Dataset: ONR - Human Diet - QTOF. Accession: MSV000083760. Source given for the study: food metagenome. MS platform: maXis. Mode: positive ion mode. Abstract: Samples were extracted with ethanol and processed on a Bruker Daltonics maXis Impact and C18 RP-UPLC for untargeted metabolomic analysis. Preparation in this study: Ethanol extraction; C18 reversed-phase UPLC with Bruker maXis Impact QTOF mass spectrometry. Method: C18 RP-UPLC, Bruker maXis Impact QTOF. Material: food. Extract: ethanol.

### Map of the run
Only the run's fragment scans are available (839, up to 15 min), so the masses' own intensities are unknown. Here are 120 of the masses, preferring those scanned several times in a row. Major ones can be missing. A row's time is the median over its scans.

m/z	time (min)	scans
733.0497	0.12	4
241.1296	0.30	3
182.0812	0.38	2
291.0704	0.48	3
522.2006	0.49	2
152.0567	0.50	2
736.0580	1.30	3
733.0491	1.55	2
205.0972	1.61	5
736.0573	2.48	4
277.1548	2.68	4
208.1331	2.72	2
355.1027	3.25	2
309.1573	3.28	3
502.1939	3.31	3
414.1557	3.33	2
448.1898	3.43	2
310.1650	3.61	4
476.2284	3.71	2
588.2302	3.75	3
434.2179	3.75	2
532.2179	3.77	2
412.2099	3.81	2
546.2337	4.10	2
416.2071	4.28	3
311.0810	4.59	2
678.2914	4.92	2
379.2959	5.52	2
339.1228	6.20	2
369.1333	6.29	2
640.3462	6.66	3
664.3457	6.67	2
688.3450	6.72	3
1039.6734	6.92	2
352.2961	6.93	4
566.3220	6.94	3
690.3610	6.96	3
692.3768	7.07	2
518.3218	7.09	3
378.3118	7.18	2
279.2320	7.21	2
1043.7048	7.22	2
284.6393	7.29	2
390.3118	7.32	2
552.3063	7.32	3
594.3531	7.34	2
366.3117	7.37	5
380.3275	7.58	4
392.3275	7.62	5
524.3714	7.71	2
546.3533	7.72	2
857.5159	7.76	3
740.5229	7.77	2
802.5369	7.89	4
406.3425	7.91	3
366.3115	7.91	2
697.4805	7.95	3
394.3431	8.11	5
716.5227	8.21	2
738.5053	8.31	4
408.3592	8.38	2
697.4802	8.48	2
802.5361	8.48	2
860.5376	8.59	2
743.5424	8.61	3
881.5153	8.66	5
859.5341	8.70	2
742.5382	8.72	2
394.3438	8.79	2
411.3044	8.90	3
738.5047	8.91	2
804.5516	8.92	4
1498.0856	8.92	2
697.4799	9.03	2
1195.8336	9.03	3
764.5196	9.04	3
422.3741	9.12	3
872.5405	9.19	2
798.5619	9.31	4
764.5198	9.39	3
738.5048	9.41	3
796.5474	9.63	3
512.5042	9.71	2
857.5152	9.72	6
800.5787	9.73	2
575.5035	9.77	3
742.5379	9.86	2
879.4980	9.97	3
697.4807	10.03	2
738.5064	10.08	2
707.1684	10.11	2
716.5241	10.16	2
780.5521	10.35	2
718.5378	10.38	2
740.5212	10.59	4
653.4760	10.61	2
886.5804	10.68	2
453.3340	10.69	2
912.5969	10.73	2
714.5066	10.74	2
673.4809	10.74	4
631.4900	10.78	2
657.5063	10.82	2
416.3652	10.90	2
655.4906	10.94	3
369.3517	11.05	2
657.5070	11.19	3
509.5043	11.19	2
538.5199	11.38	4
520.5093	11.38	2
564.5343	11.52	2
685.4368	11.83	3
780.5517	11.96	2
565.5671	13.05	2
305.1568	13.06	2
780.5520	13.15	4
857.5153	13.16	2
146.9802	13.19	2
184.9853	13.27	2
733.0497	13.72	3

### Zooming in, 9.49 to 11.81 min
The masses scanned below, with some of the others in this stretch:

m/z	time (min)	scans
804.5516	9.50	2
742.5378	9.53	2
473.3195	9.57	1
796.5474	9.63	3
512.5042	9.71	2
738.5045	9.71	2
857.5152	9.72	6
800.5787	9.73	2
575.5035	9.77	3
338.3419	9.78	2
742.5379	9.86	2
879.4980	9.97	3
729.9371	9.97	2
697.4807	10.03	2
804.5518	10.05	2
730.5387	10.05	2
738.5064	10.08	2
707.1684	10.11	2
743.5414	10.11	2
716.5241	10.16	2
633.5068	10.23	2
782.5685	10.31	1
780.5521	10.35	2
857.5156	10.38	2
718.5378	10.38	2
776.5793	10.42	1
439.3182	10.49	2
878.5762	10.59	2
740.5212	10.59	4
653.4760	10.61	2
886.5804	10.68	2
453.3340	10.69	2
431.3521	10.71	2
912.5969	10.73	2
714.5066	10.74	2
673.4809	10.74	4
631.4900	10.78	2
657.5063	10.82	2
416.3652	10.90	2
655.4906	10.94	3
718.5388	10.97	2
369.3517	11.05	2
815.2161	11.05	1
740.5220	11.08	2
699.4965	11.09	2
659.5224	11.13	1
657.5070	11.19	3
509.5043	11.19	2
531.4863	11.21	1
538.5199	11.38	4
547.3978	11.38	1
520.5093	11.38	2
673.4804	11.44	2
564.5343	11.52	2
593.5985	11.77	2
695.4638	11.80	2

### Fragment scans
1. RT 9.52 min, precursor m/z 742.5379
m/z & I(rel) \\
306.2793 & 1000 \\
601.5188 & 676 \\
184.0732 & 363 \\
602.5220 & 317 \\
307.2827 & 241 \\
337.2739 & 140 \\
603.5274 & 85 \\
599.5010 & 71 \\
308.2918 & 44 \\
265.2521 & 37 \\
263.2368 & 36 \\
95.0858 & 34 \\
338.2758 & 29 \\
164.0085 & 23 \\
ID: Composition C41H77NO8P+; not identified further. Likely class: Glycerophospholipids.
Assigned peaks: 306.2793 C20H36NO+; 337.2739 C21H37O3+; 601.5188 C39H69O4+

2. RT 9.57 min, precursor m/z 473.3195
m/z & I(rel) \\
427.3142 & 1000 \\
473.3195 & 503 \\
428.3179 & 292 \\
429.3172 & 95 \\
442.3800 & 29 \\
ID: Ion formula probably C28H45N2O2S+. Another ion of the same compound would help confirm this.
Assigned peaks: 427.3142 C27H43N2S+ (loss of CH2O2)

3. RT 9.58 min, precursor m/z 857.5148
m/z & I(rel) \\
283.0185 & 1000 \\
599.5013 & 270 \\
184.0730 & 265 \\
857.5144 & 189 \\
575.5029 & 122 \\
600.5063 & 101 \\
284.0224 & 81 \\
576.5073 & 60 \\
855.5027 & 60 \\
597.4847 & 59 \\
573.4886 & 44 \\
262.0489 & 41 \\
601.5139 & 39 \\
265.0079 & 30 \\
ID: Likely formula C43H79O13P ([M+Na]+, ion C43H79NaO13P+). Likely class: Glycerophospholipids.
Assigned peaks: 283.0185 C6H13NaO9P+; 573.4886 C37H65O4+; 599.5013 C37H68NaO4+; 857.5144 C43H79NaO13P+ (precursor)

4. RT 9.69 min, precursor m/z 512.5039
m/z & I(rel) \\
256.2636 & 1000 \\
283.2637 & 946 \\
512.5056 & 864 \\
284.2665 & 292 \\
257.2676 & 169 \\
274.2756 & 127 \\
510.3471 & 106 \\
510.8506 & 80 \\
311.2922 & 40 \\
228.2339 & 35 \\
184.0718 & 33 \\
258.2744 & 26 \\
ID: Composition C32H66NO3+; not identified further. Likely class: Fatty Acyls.
Assigned peaks: 256.2636 C16H34NO+; 283.2637 C18H35O2+; 512.5056 C32H66NO3+ (precursor)

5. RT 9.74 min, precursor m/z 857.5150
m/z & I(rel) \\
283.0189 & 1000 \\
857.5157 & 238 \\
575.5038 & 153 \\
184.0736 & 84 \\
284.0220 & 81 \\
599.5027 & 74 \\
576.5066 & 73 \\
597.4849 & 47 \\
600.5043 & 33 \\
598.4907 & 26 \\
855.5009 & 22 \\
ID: Likely formula C43H79O13P ([M+Na]+, ion C43H79NaO13P+). Likely class: Glycerophospholipids.
Assigned peaks: 283.0189 C6H13NaO9P+; 575.5038 C37H67O4+; 857.5157 C43H79NaO13P+ (precursor)

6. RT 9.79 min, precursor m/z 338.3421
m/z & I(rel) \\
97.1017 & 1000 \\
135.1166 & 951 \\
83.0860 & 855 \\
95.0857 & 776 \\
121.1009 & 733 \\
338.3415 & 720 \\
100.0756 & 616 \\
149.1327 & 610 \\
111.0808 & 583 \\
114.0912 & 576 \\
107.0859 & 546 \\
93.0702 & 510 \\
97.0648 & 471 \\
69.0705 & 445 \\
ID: Composition C22H44NO+; not identified further. Likely class: Fatty Acyls.
Assigned peaks: 69.0705 C5H9+; 83.0860 C6H11+; 93.0702 C7H9+; 95.0857 C7H11+; 97.0648 C6H9O+; 97.1017 C7H13+; 100.0756 C5H10NO+; 107.0859 C8H11+; 111.0808 C7H11O+; 114.0912 C6H12NO+; 121.1009 C9H13+; 135.1166 C10H15+; 149.1327 C11H17+; 338.3415 C22H44NO+ (precursor)

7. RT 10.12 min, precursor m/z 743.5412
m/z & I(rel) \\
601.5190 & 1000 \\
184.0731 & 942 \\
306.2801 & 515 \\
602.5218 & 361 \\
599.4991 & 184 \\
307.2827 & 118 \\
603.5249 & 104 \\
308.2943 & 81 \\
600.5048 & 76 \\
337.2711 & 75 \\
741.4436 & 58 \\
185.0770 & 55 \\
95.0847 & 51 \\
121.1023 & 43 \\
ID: Composition C41H77NO8P+; not identified further. Likely class: Glycerophospholipids. The selected precursor is its M+1 isotope peak.

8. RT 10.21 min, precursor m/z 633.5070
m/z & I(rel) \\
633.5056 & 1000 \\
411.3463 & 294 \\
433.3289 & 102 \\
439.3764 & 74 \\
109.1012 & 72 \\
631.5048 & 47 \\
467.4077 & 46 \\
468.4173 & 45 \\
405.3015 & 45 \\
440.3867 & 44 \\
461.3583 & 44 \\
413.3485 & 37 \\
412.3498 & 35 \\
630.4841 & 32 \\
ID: Likely formula C37H70O6 ([M+Na]+, ion C37H70NaO6+). Likely class: Glycerolipids.
Assigned peaks: 109.1012 C8H13+; 411.3463 C25H47O4+; 433.3289 C25H46NaO4+; 439.3764 C25H52NaO4+; 467.4077 C27H56NaO4+; 633.5056 C37H70NaO6+ (precursor)

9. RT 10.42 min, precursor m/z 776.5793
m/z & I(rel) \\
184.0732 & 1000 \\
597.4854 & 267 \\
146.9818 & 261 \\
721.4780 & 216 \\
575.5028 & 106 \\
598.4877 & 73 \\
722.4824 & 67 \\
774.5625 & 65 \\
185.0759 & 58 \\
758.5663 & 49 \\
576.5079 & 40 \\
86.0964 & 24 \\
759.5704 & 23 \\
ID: Ion formula probably C42H83NO9P+. Likely class: Glycerophospholipids.
Assigned peaks: 575.5028 C37H67O4+; 597.4854 C32H70O7P+

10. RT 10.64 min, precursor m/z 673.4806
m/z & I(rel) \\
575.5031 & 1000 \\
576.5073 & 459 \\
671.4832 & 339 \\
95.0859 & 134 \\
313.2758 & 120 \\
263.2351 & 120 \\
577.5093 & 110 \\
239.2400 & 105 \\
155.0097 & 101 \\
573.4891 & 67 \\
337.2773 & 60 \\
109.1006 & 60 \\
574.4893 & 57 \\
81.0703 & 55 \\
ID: Ion formula probably C37H70O8P+. Another ion of the same compound would help confirm this.

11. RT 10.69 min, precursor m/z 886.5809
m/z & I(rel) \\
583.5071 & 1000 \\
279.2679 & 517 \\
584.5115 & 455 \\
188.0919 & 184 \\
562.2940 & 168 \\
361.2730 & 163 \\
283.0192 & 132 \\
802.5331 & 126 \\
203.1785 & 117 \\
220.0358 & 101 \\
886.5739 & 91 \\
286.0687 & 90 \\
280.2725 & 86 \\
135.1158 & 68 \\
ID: [M+H]+ of C47H84NO12P; a weak lead is CCCCCC=CCC=CCC=CCC=CCCCC(=O)OC(COC=CCCCCCCCCCCCCCC)COP(=O)(O)OCCNCC1(O)OCC(O)C(O)C1O or something close to it. Likely class: Glycerophospholipids.
Assigned peaks: 188.0919 C8H14NO4+; 220.0358 C11H8O5+•; 279.2679 C19H35O+; 286.0687 C8H17NO8P+; 361.2730 C23H37O3+; 583.5071 C39H67O3+; 886.5739 C47H85NO12P+ (precursor)

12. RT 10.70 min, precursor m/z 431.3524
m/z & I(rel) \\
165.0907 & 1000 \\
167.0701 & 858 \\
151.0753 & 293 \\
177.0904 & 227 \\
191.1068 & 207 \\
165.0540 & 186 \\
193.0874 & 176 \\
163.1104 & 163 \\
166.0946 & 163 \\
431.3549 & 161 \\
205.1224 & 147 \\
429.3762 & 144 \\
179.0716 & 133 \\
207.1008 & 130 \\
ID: Ion formula probably C28H47O3+. This scan alone may not settle the call.
Candidates for C28H46O3 [M+H]+, with the chance of each: 0.07 CC1=C(C)C2=C(CCC(C)(CCCC(C)CCCC(C)CCCC(C)C)O2)C(=O)C1=O; 0.04 CC(=CCC1=C(O)C(C)=C(C)C(=O)C1=O)CCCC(C)CCCC(C)CCCC(C)C; 0.03 Cc1c(O)cc2c(c1C)OC(C)(CCCC(C)CCCC(C)CCCC(C)C)CC2=O; 0.86 none of these
Assigned peaks: 151.0753 C9H11O2+; 165.0540 C9H9O3+; 165.0907 C10H13O2+; 167.0701 C9H11O3+; 177.0904 C11H13O2+; 191.1068 C12H15O2+; 205.1224 C13H17O2+; 207.1008 C12H15O3+; 431.3549 C28H47O3+ (precursor)

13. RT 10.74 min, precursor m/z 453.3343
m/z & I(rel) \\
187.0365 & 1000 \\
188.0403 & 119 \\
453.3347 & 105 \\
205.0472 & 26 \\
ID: Ion formula probably C28H46NaO3+.
Candidates for C28H46O3 [M+Na]+, with the chance of each: 0.11 Cc1c(O)cc2c(c1C=O)OC(C)(CCCC(C)CCCC(C)CCCC(C)C)CC2; 0.10 Cc1cc(O)c(C=O)c2c1OC(C)(CCCC(C)CCCC(C)CCCC(C)C)CC2; 0.06 CC(=O)c1c(O)ccc2c1OC(C)(CCCC(C)CCCC(C)CCCC(C)C)CC2; 0.04 CC(=O)c1cc2c(cc1O)OC(C)(CCCC(C)CCCC(C)CCCC(C)C)CC2; 0.69 none of these
Assigned peaks: 187.0365 C9H8NaO3+; 453.3347 C28H46NaO3+ (precursor)

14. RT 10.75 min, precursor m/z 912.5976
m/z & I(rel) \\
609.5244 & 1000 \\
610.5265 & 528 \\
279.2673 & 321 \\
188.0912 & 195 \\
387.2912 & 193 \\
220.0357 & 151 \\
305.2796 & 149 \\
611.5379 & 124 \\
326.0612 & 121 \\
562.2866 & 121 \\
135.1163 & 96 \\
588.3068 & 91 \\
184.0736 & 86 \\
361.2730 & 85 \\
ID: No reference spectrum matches. No formula scored well.

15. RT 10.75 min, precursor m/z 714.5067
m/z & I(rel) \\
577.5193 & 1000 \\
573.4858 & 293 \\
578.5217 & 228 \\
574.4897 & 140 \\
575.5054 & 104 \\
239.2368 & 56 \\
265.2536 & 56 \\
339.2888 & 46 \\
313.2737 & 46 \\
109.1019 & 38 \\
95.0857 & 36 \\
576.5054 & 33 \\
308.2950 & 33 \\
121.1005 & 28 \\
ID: Ion formula probably C39H73NO8P+.
Assigned peaks: 239.2368 C16H31O+; 265.2536 C18H33O+; 313.2737 C19H37O3+; 339.2888 C21H39O3+; 575.5054 C37H67O4+; 577.5193 C37H69O4+

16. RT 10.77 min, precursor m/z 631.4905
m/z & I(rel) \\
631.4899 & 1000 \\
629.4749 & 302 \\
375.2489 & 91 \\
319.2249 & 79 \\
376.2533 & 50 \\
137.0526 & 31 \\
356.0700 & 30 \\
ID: Composition C37H68NaO6+; not identified further. This scan alone may not settle the call.

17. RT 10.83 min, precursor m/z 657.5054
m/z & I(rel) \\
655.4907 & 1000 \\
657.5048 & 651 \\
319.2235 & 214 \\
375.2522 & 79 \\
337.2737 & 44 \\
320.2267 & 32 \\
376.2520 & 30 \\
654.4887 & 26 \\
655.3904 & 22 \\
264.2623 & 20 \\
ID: Composition C39H70NaO6+; not identified further.

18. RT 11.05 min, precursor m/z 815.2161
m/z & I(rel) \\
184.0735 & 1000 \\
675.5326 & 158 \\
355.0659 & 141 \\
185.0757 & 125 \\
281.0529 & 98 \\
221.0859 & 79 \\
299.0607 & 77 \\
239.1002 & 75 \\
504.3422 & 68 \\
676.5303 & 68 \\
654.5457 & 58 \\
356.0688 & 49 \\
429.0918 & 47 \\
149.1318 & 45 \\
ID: Reads as siloxane background ion. This scan alone may not settle the call.

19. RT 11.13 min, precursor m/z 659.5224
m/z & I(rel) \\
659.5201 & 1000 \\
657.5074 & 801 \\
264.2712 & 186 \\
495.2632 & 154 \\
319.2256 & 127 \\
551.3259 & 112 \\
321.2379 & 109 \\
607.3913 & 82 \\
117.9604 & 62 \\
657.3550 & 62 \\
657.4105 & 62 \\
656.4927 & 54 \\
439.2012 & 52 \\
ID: Composition C39H72NaO6+; not identified further. This scan alone may not settle the call.

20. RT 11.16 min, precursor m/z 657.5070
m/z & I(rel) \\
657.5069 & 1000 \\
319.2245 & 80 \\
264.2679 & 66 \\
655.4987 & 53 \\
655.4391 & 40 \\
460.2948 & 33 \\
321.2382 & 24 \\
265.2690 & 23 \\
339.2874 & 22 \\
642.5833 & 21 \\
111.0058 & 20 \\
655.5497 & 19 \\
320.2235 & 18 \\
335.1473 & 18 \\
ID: Composition C39H70NaO6+; not identified further. This scan alone may not settle the call.

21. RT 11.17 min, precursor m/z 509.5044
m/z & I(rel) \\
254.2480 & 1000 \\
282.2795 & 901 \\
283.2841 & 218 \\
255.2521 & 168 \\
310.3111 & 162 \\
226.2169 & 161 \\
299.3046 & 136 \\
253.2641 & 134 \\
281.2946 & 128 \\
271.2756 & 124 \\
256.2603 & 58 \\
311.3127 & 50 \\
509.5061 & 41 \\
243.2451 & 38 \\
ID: [M+H]+ of C32H64N2O2; a weak lead is N-[2-(tetradecanoylamino)ethyl]hexadecanamide, CCCCCCCCCCCCCCCC(=O)NCCNC(=O)CCCCCCCCCCCCC or something close to it. Likely class: Fatty Acyls.
Assigned peaks: 226.2169 C14H28NO+; 253.2641 C16H33N2+; 254.2480 C16H32NO+; 271.2756 C16H35N2O+; 281.2946 C18H37N2+; 282.2795 C18H36NO+; 310.3111 C20H40NO+; 509.5061 C32H65N2O2+ (precursor)

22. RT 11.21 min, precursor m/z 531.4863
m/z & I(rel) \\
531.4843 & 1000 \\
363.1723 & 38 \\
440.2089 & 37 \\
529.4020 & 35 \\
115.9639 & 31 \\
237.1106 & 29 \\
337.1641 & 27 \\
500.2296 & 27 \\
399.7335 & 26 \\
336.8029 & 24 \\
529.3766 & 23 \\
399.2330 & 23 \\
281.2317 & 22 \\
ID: Elutes with scan 21, and the two masses fit one molecule, C32H64N2O2, as [M+H]+ there and [M+Na]+ here. So this ion is probably C32H64N2NaO2+.

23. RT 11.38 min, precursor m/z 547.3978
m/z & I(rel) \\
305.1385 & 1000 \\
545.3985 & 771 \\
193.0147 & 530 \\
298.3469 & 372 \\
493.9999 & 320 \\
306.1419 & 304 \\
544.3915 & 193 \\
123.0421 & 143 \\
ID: Ion formula probably C33H55O6+. This scan alone may not settle the call.

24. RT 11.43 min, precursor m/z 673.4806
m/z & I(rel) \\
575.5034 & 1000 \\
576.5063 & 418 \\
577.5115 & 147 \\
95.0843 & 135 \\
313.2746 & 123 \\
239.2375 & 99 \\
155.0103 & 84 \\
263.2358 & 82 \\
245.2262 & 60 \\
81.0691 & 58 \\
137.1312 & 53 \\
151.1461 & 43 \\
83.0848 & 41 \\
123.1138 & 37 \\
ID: Likely the lipid PA 34:2 (C37H69O8P, [M+H]+). Another ion of the same compound would help confirm this.
Assigned peaks: 81.0691 C6H9+; 83.0848 C6H11+; 155.0103 C3H8O5P+; 239.2375 C16H31O+; 245.2262 C18H29+; 313.2746 C19H37O3+; 575.5034 C37H67O4+ (loss of H3PO4)

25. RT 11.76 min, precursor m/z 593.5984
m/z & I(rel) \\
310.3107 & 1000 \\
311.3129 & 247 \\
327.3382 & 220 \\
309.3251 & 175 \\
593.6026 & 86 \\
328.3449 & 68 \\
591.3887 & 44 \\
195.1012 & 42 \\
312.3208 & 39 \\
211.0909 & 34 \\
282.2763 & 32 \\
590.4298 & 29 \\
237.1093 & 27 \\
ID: [M+H]+ of C38H76N2O2; probably CCCCCCCCCCCCCCCCCC(=O)NCCNC(=O)CCCCCCCCCCCCCCCCC or a near isomer. Likely class: Fatty Acyls.
Assigned peaks: 310.3107 C20H40NO+; 327.3382 C20H43N2O+; 593.6026 C38H77N2O2+ (precursor)

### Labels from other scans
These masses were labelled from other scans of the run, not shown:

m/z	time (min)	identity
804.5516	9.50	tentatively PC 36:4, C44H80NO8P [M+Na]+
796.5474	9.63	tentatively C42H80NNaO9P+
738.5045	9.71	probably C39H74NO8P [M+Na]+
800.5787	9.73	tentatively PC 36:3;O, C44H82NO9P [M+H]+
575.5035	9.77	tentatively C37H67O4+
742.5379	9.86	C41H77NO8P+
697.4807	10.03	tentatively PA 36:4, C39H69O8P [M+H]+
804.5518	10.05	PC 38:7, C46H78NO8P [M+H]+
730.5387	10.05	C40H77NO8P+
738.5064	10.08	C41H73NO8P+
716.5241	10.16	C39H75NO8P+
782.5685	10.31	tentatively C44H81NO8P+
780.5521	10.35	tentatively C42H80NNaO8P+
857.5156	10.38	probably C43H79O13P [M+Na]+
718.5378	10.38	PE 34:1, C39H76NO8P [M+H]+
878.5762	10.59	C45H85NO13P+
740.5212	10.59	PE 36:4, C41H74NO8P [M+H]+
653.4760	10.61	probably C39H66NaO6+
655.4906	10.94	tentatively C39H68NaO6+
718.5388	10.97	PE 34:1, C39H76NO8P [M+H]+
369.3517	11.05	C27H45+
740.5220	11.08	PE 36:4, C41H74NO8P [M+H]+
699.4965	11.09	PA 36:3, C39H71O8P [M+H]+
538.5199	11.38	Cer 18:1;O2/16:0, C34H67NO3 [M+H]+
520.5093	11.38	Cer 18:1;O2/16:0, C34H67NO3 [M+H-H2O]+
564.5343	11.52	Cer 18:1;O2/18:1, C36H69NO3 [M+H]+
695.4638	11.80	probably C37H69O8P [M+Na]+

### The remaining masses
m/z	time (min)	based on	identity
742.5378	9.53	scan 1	C41H77NO8P+
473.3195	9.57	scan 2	tentatively C28H45N2O2S+
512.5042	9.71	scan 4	C32H66NO3+
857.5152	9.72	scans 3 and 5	probably C43H79O13P [M+Na]+
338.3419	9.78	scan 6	C22H44NO+
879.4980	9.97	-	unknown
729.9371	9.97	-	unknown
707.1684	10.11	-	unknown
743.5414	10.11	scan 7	perhaps an isotope peak of C41H77NO8P+
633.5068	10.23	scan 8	probably C37H70O6 [M+Na]+
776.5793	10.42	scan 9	tentatively C42H83NO9P+
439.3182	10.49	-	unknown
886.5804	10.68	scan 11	tentatively CCCCCC=CCC=CCC=CCC=CCCCC(=O)OC(COC=CCCCCCCCCCCCCCC)COP(=O)(O)OCCNCC1(O)OCC(O)C(O)C1O or an isomer, C47H84NO12P [M+H]+
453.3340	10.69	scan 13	tentatively C28H46NaO3+
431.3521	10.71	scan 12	tentatively C28H47O3+
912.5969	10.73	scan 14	unknown
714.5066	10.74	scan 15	tentatively C39H73NO8P+
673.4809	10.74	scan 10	tentatively C37H70O8P+
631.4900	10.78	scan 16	probably C37H68NaO6+
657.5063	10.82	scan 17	probably C39H70NaO6+
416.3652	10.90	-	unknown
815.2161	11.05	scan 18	probably a siloxane background ion
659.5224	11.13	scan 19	probably C39H72NaO6+
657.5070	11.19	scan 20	probably C39H70NaO6+
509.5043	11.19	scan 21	tentatively N-[2-(tetradecanoylamino)ethyl]hexadecanamide or an isomer, C32H64N2O2 [M+H]+, usually a lab contaminant
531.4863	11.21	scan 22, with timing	probably [M+Na]+ of the molecule that gives 509.5043 (C32H64N2O2), usually a lab contaminant
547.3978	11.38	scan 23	tentatively C33H55O6+
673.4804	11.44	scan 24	likely PA 34:2, C37H69O8P [M+H]+
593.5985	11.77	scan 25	likely CCCCCCCCCCCCCCCCCC(=O)NCCNC(=O)CCCCCCCCCCCCCCCCC or an isomer, C38H76N2O2 [M+H]+, usually a lab contaminant

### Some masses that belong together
- At 11.19 min, 2 masses probably come from one molecule, tentatively N-[2-(tetradecanoylamino)ethyl]hexadecanamide or an isomer (C32H64N2O2), usually a lab contaminant: 509.5043 [M+H]+ and 531.4863 [M+Na]+.